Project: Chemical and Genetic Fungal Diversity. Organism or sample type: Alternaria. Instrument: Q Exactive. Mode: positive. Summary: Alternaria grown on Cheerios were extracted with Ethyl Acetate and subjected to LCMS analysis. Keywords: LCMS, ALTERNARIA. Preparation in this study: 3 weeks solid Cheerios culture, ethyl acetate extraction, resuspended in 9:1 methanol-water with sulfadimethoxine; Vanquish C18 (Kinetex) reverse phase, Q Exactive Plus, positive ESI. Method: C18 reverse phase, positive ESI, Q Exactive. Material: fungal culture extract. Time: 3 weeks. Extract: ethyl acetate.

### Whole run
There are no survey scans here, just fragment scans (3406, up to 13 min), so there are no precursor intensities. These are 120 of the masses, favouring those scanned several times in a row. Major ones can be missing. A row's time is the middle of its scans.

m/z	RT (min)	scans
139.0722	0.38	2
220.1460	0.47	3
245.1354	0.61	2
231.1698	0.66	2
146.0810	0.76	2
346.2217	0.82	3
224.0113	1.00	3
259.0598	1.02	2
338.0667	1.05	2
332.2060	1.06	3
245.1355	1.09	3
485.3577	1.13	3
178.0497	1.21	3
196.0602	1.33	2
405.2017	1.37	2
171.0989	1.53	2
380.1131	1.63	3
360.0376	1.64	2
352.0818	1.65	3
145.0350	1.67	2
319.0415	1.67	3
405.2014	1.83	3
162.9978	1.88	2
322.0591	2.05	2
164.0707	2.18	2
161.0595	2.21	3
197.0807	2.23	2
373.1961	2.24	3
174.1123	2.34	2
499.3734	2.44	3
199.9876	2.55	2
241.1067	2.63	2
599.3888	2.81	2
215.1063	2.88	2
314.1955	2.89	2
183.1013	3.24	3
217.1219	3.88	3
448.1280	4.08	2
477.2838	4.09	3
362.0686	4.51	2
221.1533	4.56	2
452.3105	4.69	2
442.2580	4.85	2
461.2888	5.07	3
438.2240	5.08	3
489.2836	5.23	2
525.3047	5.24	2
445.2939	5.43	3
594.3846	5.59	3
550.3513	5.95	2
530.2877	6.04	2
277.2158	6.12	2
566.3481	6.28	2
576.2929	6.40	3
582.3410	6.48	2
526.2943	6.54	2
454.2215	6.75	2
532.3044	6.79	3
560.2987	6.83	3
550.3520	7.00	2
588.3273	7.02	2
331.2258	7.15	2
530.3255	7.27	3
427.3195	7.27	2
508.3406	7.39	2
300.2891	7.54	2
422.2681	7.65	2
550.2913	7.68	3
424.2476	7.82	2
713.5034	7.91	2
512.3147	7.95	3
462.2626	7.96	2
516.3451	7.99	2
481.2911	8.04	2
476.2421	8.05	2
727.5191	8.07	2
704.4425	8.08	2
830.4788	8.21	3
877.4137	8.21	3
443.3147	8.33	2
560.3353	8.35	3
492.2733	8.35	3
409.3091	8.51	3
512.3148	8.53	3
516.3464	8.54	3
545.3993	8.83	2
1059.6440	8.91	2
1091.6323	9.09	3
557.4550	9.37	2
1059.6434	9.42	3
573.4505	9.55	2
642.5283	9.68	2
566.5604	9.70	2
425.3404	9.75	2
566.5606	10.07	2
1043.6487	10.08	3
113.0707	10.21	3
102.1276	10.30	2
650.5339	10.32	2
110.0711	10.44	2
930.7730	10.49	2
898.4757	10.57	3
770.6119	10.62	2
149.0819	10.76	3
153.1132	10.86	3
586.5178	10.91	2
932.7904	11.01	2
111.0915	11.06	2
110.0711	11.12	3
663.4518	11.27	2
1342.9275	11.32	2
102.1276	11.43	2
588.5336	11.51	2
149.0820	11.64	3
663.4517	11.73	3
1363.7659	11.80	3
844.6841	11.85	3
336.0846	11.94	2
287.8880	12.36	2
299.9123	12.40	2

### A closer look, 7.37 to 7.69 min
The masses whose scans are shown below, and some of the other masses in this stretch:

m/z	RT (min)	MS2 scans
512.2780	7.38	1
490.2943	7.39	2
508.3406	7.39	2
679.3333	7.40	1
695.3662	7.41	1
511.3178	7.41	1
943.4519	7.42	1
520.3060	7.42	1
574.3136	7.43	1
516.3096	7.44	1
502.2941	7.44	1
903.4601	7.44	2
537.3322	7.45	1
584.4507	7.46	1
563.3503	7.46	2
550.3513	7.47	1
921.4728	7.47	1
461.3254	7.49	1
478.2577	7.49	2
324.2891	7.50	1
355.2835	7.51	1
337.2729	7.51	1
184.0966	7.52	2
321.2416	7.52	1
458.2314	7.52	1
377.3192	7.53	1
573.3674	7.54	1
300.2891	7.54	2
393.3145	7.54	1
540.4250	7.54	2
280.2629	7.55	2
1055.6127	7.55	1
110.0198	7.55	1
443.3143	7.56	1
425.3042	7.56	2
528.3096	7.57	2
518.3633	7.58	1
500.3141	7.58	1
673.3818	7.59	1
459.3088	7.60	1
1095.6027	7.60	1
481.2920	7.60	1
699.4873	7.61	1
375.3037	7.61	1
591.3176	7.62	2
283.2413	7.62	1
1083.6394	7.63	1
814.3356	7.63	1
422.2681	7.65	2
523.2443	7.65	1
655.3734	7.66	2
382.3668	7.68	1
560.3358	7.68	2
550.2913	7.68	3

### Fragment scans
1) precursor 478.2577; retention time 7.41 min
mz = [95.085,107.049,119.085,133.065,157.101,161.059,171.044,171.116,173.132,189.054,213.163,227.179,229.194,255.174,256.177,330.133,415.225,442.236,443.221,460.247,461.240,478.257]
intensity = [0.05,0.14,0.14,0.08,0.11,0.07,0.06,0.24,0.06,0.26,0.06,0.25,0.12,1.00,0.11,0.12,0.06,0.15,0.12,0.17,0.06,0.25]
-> Ion formula C29H36NO5+; adduct and structure open. Estimated probability 0.99.
Peak formulas, by exact mass: 95.085: C7H11+ | 107.049: C7H7O+ | 119.085: C9H11+ | 133.065: C9H9O+ | 157.101: C12H13+ | 161.059: C10H9O2+ | 171.044: C11H7O2+ | 171.116: C13H15+ | 173.132: C13H17+ | 189.054: C11H9O3+ | 213.163: C16H21+ | 227.179: C17H23+ | 229.194: C17H25+ | 255.174: C18H23O+ | 330.133: C18H20NO5+ loss of C11H16 | 415.225: C28H31O3+ loss of CH5NO2 | 442.236: C29H32NO3+ loss of 2 H2O | 443.221: C29H31O4+ loss of H2O + NH3 | 460.247: C29H34NO4+ loss of H2O | 478.257: precursor

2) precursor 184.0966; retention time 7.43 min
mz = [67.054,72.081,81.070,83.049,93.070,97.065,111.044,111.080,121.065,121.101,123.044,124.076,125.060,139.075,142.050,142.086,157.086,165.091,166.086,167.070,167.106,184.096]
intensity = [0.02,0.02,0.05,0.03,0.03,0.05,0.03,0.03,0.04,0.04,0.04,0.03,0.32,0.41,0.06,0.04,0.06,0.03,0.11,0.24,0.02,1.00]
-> Ion formula C9H14NO3+; adduct and structure open. Estimated probability 1.00.
Peak formulas, by exact mass: 67.054: C5H7+ loss of C4H7NO3 | 72.081: C4H10N+ loss of C5H4O3 | 81.070: C6H9+ loss of C3H5NO3 | 83.049: C5H7O+ loss of C4H7NO2 | 93.070: C7H9+ loss of C2H5NO3 | 97.065: C6H9O+ loss of C3H5NO2 | 111.044: C6H7O2+ loss of C3H7NO | 111.080: C7H11O+ loss of C2H3NO2 | 121.065: C8H9O+ loss of CH5NO2 | 123.044: C7H7O2+ loss of C2H7NO | 124.076: C7H10NO+ loss of C2H4O2 | 125.060: C7H9O2+ loss of C2H5NO | 139.075: C8H11O2+ loss of CH3NO | 142.050: C6H8NO3+ loss of C3H6 | 142.086: C7H12NO2+ loss of C2H2O | 157.086: C8H13O3+ loss of HCN | 166.086: C9H12NO2+ loss of H2O | 167.070: C9H11O3+ loss of NH3 | 184.096: precursor

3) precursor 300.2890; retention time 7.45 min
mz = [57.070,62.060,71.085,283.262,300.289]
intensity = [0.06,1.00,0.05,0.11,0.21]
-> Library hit: Palmitoylethanolamide; C18H37NO2; [M+H]+; C(CCCC)CCCCCCCCCCC(=O)NCCO. Lipid shorthand: NAE 16:0. Chain, branch and double-bond positions are not determined. Belongs to Organic acids and derivatives / Carboximidic acids and derivatives.
Peak formulas, by exact mass: 57.070: C4H9+ | 62.060: C2H8NO+ | 71.085: C5H11+ | 283.262: C18H35O2+ loss of NH3 | 300.289: precursor

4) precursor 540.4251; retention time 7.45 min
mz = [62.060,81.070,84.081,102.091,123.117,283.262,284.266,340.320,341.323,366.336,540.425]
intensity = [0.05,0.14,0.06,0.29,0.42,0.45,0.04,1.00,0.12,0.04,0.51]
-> Ion formula C31H58NO6+; adduct and structure open. Estimated probability 0.99. Likely class: Fatty Acyls.
Peak formulas, by exact mass: 62.060: C2H8NO+ | 81.070: C6H9+ | 84.081: C5H10N+ | 102.091: C5H12NO+ | 123.117: C9H15+ | 283.262: C18H35O2+ | 340.320: C21H42NO2+ | 366.336: C23H44NO2+ loss of C8H14O4 | 540.425: precursor

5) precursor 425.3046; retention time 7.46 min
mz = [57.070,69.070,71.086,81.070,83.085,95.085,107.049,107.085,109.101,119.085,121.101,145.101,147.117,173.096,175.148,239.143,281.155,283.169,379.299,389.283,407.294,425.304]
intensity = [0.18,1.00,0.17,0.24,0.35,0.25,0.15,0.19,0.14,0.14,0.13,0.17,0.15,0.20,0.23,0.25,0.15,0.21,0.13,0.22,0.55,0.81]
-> Ion formula C28H41O3+; adduct and structure open. Estimated probability 1.00. Likely class: Steroids and steroid derivatives.
Peak formulas, by exact mass: 57.070: C4H9+ | 69.070: C5H9+ | 71.086: C5H11+ | 81.070: C6H9+ | 83.085: C6H11+ | 95.085: C7H11+ | 107.049: C7H7O+ | 107.085: C8H11+ | 109.101: C8H13+ | 119.085: C9H11+ | 145.101: C11H13+ | 147.117: C11H15+ | 173.096: C12H13O+ | 175.148: C13H19+ | 239.143: C17H19O+ loss of C11H22O2 | 283.169: C19H23O2+ loss of C9H18O | 379.299: C27H39O+ loss of CH2O2 | 389.283: C28H37O+ loss of 2 H2O | 407.294: C28H39O2+ loss of H2O | 425.304: precursor

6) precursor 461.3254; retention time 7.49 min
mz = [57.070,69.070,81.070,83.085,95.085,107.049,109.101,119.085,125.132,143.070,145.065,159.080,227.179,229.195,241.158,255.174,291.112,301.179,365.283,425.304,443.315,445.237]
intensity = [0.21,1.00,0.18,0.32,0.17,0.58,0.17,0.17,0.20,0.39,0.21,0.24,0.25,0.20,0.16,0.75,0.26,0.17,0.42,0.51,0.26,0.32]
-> Ion formula C28H45O5+; adduct and structure open. Estimated probability 0.99.
Peak formulas, by exact mass: 57.070: C4H9+ | 69.070: C5H9+ | 81.070: C6H9+ | 83.085: C6H11+ | 95.085: C7H11+ | 107.049: C7H7O+ | 109.101: C8H13+ | 119.085: C9H11+ | 125.132: C9H17+ | 143.070: C7H11O3+ | 145.065: C10H9O+ | 159.080: C11H11O+ | 227.179: C17H23+ | 229.195: C17H25+ | 241.158: C17H21O+ | 255.174: C18H23O+ | 301.179: C19H25O3+ loss of C9H20O2 | 365.283: C26H37O+ | 425.304: C28H41O3+ loss of 2 H2O | 443.315: C28H43O4+ loss of H2O

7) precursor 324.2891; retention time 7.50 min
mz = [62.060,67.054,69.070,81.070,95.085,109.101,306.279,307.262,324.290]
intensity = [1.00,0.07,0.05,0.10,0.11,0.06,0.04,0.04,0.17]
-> Lipid NAE 18:2 (C20H37NO2, [M+H]+); chains and positions are not fixed. Estimated probability 0.95.
Peak formulas, by exact mass: 62.060: C2H8NO+ | 67.054: C5H7+ | 69.070: C5H9+ | 81.070: C6H9+ | 95.085: C7H11+ | 109.101: C8H13+ | 306.279: C20H36NO+ loss of H2O | 307.262: C20H35O2+ loss of NH3 | 324.290: precursor

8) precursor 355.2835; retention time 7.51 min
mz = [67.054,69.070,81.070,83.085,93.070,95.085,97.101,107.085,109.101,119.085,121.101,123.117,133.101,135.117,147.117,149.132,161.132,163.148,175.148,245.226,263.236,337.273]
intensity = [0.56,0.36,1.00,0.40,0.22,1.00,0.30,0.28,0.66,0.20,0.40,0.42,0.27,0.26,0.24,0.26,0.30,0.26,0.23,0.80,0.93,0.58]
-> Ion C21H39O4+, likely [M+H]+ of C21H38O4; structure open. Estimated probability 0.97.
Peak formulas, by exact mass: 67.054: C5H7+ | 69.070: C5H9+ | 81.070: C6H9+ | 83.085: C6H11+ | 93.070: C7H9+ | 95.085: C7H11+ | 97.101: C7H13+ | 107.085: C8H11+ | 109.101: C8H13+ | 119.085: C9H11+ | 123.117: C9H15+ | 133.101: C10H13+ | 135.117: C10H15+ | 147.117: C11H15+ | 149.132: C11H17+ | 161.132: C12H17+ | 163.148: C12H19+ loss of C9H20O4 | 175.148: C13H19+ | 245.226: C18H29+ | 263.236: C18H31O+ loss of C3H8O3 | 337.273: C21H37O3+ loss of H2O

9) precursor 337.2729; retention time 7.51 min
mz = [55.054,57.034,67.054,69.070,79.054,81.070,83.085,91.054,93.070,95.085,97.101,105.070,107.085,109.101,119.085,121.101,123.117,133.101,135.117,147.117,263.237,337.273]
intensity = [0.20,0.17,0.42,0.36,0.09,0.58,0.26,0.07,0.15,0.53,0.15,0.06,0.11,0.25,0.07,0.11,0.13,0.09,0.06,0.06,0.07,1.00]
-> Ion formula C21H37O3+; adduct and structure open. May be an in-source fragment. Estimated probability 1.00.
Peak formulas, by exact mass: 55.054: C4H7+ | 57.034: C3H5O+ | 67.054: C5H7+ | 69.070: C5H9+ | 79.054: C6H7+ | 81.070: C6H9+ | 83.085: C6H11+ | 91.054: C7H7+ | 93.070: C7H9+ | 95.085: C7H11+ | 97.101: C7H13+ | 105.070: C8H9+ | 107.085: C8H11+ | 109.101: C8H13+ | 119.085: C9H11+ | 123.117: C9H15+ | 133.101: C10H13+ | 135.117: C10H15+ | 147.117: C11H15+ loss of C10H22O3 | 263.237: C18H31O+ loss of C3H6O2 | 337.273: precursor

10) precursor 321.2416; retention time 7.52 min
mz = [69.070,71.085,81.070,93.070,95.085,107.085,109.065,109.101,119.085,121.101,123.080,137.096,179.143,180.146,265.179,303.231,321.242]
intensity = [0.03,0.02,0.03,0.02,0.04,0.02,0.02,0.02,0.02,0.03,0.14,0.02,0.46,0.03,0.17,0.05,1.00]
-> A weak lead: FA 20:4;O, C20H32O3, [M+H]+. Estimated probability 0.53.
Peak formulas, by exact mass: 69.070: C5H9+ | 71.085: C5H11+ | 81.070: C6H9+ | 93.070: C7H9+ | 95.085: C7H11+ | 107.085: C8H11+ | 109.065: C7H9O+ | 109.101: C8H13+ | 119.085: C9H11+ | 123.080: C8H11O+ loss of C12H22O2 | 137.096: C9H13O+ loss of C11H20O2 | 179.143: C12H19O+ loss of C8H14O2 | 265.179: C16H25O3+ loss of C4H8 | 303.231: C20H31O2+ loss of H2O | 321.242: precursor

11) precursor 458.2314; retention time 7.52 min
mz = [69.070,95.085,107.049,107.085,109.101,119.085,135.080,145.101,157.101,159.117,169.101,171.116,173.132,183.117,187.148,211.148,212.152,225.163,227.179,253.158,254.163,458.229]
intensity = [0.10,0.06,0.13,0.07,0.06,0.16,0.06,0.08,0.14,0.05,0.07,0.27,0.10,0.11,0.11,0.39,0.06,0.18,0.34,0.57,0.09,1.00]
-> Tentative formulas, best first: C29H32NO4+, score 0.87; C21H36N3O6S+, score 0.12. The first would be C29H31NO4 as [M+H]+. If C29H32NO4+: assigned ions: 253.158 C18H21O+, 227.179 C17H23+, 225.163 C17H21+, 211.148 C16H19+, 187.148 C14H19+, 183.117 C14H15+, 173.132 C13H17+, 171.116 C13H15+, 169.101 C13H13+, 159.117 C12H15+, 157.101 C12H13+, 145.101 C11H13+, 135.080 C9H11O+, 119.085 C9H11+, 109.101 C8H13+, 107.085 C8H11+, 107.049 C7H7O+, 95.085 C7H11+, 69.070 C5H9+.

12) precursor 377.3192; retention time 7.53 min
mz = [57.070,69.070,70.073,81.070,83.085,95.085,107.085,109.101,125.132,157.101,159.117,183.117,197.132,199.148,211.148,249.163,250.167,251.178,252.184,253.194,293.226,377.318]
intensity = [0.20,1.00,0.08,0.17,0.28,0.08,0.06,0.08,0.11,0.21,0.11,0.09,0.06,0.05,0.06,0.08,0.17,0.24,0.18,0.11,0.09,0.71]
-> Ion formula C28H41+; adduct and structure open. Estimated probability 1.00. Likely class: Steroids and steroid derivatives.
Peak formulas, by exact mass: 57.070: C4H9+ | 69.070: C5H9+ | 81.070: C6H9+ | 83.085: C6H11+ | 95.085: C7H11+ | 107.085: C8H11+ | 109.101: C8H13+ | 125.132: C9H17+ | 157.101: C12H13+ | 159.117: C12H15+ | 183.117: C14H15+ loss of C14H26 | 197.132: C15H17+ loss of C13H24 | 199.148: C15H19+ loss of C13H22 | 211.148: C16H19+ loss of C12H22 | 249.163: C19H21+ loss of C9H20 | 253.194: C19H25+ loss of C9H16 | 293.226: C22H29+ loss of C6H12 | 377.318: precursor

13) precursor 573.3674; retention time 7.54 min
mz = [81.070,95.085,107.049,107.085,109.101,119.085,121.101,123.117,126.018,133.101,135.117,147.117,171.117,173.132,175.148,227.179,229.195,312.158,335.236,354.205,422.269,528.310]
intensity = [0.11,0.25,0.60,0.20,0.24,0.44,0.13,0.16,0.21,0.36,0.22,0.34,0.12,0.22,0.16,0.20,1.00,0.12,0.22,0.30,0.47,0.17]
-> Tentative formulas, best first: C36H49N2O4+, score 0.50. Mass differences fit C2H7N to 528.310. Low-mass fragments fit 173.132 C13H17+, 171.117 C13H15+, 147.117 C11H15+, 135.117 C10H15+, 133.101 C10H13+, 126.018 C5H4NO3+, 123.117 C9H15+, 119.085 C9H11+, 109.101 C8H13+, 107.085 C8H11+, 107.049 C7H7O+, 95.085 C7H11+, 81.070 C6H9+.

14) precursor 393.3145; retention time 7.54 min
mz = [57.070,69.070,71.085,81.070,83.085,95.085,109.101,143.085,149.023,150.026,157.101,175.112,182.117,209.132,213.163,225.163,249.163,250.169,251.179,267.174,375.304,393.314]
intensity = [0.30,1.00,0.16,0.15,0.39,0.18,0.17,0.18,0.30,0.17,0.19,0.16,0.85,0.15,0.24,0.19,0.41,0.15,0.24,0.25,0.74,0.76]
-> Ion formula C28H41O+; adduct and structure open. Estimated probability 0.96. Likely class: Steroids and steroid derivatives.
Peak formulas, by exact mass: 57.070: C4H9+ | 69.070: C5H9+ | 71.085: C5H11+ | 81.070: C6H9+ | 83.085: C6H11+ | 95.085: C7H11+ | 109.101: C8H13+ | 143.085: C11H11+ | 157.101: C12H13+ | 175.112: C12H15O+ | 209.132: C16H17+ loss of C12H24O | 213.163: C16H21+ loss of C12H20O | 225.163: C17H21+ loss of C11H20O | 249.163: C19H21+ loss of C9H20O | 251.179: C19H23+ loss of C9H18O | 267.174: C19H23O+ loss of C9H18 | 375.304: C28H39+ loss of H2O | 393.314: precursor

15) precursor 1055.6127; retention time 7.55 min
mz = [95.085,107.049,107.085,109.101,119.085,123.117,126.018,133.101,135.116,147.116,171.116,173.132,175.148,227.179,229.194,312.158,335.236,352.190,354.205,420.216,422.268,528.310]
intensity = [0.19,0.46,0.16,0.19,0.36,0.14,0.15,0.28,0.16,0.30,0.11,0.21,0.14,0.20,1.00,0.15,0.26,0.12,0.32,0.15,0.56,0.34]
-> Ion formula C68H83N2O8+; adduct and structure open. Another ion of the same compound would help confirm this. Estimated probability 0.94.
Peak formulas, by exact mass: 95.085: C7H11+ | 107.049: C7H7O+ | 107.085: C8H11+ | 109.101: C8H13+ | 119.085: C9H11+ | 123.117: C9H15+ | 126.018: C5H4NO3+ | 133.101: C10H13+ | 135.116: C10H15+ | 147.116: C11H15+ | 171.116: C13H15+ | 173.132: C13H17+ | 175.148: C13H19+ | 227.179: C17H23+ | 229.194: C17H25+ | 312.158: C19H22NO3+ | 335.236: C24H31O+ | 352.190: C22H26NO3+ | 354.205: C22H28NO3+ | 420.216: C26H30NO4+ | 422.268: C27H36NO3+

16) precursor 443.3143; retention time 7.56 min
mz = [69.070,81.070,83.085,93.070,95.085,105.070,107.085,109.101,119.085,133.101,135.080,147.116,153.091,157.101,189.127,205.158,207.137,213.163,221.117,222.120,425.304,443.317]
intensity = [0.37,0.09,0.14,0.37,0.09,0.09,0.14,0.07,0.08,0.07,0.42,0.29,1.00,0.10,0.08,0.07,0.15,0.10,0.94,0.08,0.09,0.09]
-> Tentative composition C28H43O4+. Estimated probability 0.73.
Peak formulas, by exact mass: 69.070: C5H9+ | 81.070: C6H9+ | 83.085: C6H11+ | 93.070: C7H9+ | 95.085: C7H11+ | 105.070: C8H9+ | 107.085: C8H11+ | 109.101: C8H13+ | 119.085: C9H11+ | 133.101: C10H13+ | 135.080: C9H11O+ | 147.116: C11H15+ | 153.091: C9H13O2+ | 157.101: C12H13+ | 189.127: C13H17O+ | 205.158: C14H21O+ | 207.137: C13H19O2+ | 213.163: C16H21+ | 221.117: C13H17O3+ | 425.304: C28H41O3+ loss of H2O | 443.317: precursor

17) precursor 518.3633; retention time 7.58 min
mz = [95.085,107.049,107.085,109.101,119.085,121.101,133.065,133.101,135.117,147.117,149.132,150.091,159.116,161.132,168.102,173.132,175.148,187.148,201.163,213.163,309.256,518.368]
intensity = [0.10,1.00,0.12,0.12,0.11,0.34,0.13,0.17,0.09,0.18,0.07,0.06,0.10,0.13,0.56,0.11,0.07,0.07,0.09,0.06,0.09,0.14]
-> Tentative formulas, best first: C34H48NO3+, score 0.27. Low-mass fragments fit 173.132 C13H17+, 161.132 C12H17+, 159.116 C12H15+, 150.091 C9H12NO+, 149.132 C11H17+, 147.117 C11H15+, 135.117 C10H15+, 133.101 C10H13+, 119.085 C9H11+, 109.101 C8H13+, 107.085 C8H11+, 107.049 C7H7O+, 95.085 C7H11+.

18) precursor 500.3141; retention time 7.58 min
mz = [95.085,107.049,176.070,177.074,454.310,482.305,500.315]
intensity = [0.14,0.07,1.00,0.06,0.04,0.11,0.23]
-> Tentative formulas, best first: C33H42NO3+, score 0.65; C25H46N3O5S+, score 0.34. If C33H42NO3+: fragments: 482.305 C33H40NO2+, 454.310 C32H40NO+, 176.070 C10H10NO2+, 107.049 C7H7O+, 95.085 C7H11+. Mass differences fit H2O to 482.305.

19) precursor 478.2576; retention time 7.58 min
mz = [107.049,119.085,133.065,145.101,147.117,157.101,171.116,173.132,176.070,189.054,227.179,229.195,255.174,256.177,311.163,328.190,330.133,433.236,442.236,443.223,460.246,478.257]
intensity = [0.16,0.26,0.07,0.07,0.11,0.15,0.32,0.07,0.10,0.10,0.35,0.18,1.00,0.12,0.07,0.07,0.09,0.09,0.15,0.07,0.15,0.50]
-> Ion formula C29H36NO5+; adduct and structure open. Estimated probability 0.99.
Peak formulas, by exact mass: 107.049: C7H7O+ | 119.085: C9H11+ | 133.065: C9H9O+ | 145.101: C11H13+ | 147.117: C11H15+ | 157.101: C12H13+ | 171.116: C13H15+ | 173.132: C13H17+ | 176.070: C10H10NO2+ | 189.054: C11H9O3+ | 227.179: C17H23+ | 229.195: C17H25+ | 255.174: C18H23O+ | 311.163: C20H23O3+ loss of C9H13NO2 | 328.190: C20H26NO3+ loss of C9H10O2 | 330.133: C18H20NO5+ loss of C11H16 | 433.236: C28H33O4+ loss of CH3NO | 442.236: C29H32NO3+ loss of 2 H2O | 460.246: C29H34NO4+ loss of H2O | 478.257: precursor

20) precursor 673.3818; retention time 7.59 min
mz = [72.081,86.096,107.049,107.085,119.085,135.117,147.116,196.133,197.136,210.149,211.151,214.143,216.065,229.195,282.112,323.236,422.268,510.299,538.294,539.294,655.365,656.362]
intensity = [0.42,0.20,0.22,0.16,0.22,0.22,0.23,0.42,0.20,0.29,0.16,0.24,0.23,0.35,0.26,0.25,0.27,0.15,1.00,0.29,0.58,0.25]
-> Low-mass fragments fit 147.116 C11H15+, 135.117 C10H15+, 119.085 C9H11+, 107.085 C8H11+, 107.049 C7H7O+, 86.096 C5H12N+, 72.081 C4H10N+. Commonly read as 86.096 (leucine or isoleucine immonium), though other structures fit.

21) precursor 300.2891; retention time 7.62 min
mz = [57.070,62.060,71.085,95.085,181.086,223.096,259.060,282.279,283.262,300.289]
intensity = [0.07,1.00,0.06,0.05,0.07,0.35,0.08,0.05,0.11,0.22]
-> [M+H]+ of NAE 16:0, C18H37NO2 (rule-based lipid annotation).
Peak formulas, by exact mass: 57.070: C4H9+ | 62.060: C2H8NO+ | 71.085: C5H11+ | 95.085: C7H11+ | 282.279: C18H36NO+ loss of H2O | 283.262: C18H35O2+ loss of NH3 | 300.289: precursor

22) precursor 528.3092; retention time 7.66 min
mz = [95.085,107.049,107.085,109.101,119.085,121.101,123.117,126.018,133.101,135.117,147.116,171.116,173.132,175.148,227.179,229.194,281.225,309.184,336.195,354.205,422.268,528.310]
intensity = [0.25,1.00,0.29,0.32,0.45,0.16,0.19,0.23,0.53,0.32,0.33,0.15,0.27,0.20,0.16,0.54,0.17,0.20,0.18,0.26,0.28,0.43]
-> Tentative composition C34H42NO4+. Estimated probability 0.77.
Possible structures for C34H41NO4 [M+H]+ (probability): C=CC(C)=CC1(C)C=C(C)C2C3CC(C)CC(C)C3C3Oc4ccc(cc4)CC4C(=O)NC(=O)C4C(=O)C1C32: 0.14 | C=CC(C)=CC1(C)C=C(C)C2C3CC(C)CC(C)C3C3Oc4ccc(cc4)CC4(O)C=C(C(=O)N4)C(=O)C1C32: 0.10 | Phomapyrrolidone B, CC1=CC2(C)C(=C(C)C3C4CC(C)CC(C)C4C4Oc5ccc(cc5)CC5C(O)=NC(=O)C5C(=O)C2C43)C1C: 0.08 | CC1=CC2(C)C(=C(C)C3C4CC(C)CC(C)C4C4Oc5ccc(cc5)CC5(O)C=C(C(=O)C2C43)C(O)=N5)C1C: 0.03 | not listed: 0.65
Peak formulas, by exact mass: 95.085: C7H11+ | 107.049: C7H7O+ | 107.085: C8H11+ | 109.101: C8H13+ | 119.085: C9H11+ | 123.117: C9H15+ | 126.018: C5H4NO3+ | 133.101: C10H13+ | 135.117: C10H15+ | 147.116: C11H15+ | 171.116: C13H15+ | 173.132: C13H17+ | 175.148: C13H19+ | 227.179: C17H23+ | 229.194: C17H25+ | 281.225: C21H29+ | 309.184: C21H25O2+ | 336.195: C22H26NO2+ loss of C12H16O2 | 354.205: C22H28NO3+ loss of C12H14O | 422.268: C27H36NO3+ loss of C7H6O | 528.310: precursor

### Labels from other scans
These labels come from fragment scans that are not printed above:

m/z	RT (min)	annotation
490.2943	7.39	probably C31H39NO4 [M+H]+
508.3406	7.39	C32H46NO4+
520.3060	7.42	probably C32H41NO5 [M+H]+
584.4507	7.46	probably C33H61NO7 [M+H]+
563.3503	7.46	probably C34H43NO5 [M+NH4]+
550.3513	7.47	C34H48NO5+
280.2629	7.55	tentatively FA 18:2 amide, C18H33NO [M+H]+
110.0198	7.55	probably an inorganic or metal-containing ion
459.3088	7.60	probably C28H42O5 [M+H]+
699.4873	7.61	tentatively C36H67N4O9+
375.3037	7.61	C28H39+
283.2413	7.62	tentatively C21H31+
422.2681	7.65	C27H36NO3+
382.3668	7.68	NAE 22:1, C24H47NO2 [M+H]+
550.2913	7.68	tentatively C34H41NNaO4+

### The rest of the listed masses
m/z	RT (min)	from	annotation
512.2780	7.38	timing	probably [M+Na]+ of the molecule that gives 490.2943 (C31H39NO4)
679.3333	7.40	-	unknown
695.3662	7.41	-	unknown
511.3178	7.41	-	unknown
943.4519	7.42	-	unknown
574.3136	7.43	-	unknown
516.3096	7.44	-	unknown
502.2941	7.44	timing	probably [M+H-H2O]+ of the molecule that gives 520.3060 (C32H41NO5)
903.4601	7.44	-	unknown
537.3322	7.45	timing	probably [M+NH4]+ of the molecule that gives 520.3060 (C32H41NO5)
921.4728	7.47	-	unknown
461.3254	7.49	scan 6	C28H45O5+
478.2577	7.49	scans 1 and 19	C29H36NO5+
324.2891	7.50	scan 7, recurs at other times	NAE 18:2, C20H37NO2 [M+H]+ (perhaps background, or a peak's tail)
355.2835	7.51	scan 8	probably C21H38O4 [M+H]+
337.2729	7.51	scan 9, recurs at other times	C21H37O3+ (perhaps background, or a peak's tail)
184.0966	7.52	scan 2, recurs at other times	C9H14NO3+ (perhaps background, or a peak's tail)
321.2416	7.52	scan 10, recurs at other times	tentatively FA 20:4;O, C20H32O3 [M+H]+ (perhaps background, or a peak's tail)
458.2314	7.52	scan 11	unknown
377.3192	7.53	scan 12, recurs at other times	C28H41+ (perhaps background, or a peak's tail)
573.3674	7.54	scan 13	unknown
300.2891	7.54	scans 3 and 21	putatively Palmitoylethanolamide or an isomer, C18H37NO2 [M+H]+
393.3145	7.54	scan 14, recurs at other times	C28H41O+ (perhaps background, or a peak's tail)
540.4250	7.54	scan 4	C31H58NO6+
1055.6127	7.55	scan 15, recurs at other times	probably C68H83N2O8+ (perhaps background, or a peak's tail)
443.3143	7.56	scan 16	tentatively C28H43O4+
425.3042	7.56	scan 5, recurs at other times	C28H41O3+ (perhaps background, or a peak's tail)
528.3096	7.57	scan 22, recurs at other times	tentatively C34H42NO4+ (perhaps background, or a peak's tail)
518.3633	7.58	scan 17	unknown
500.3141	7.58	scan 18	unknown
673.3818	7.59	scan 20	unknown
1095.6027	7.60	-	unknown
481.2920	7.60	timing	probably [M+Na]+ of the molecule that gives 459.3088 (C28H42O5)
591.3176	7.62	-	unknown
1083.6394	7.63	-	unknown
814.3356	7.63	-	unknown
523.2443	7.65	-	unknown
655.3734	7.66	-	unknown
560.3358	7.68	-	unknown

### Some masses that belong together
- At 7.39 min, 2 masses probably come from one molecule, C31H39NO4: 490.2943 [M+H]+ and 512.2780 [M+Na]+.
- At 7.42 min, 3 masses probably come from one molecule, C32H41NO5: 520.3060 [M+H]+, 537.3322 [M+NH4]+ and 502.2941 [M+H-H2O]+.
- At 7.60 min, 2 masses probably come from one molecule, C28H42O5: 459.3088 [M+H]+ and 481.2920 [M+Na]+.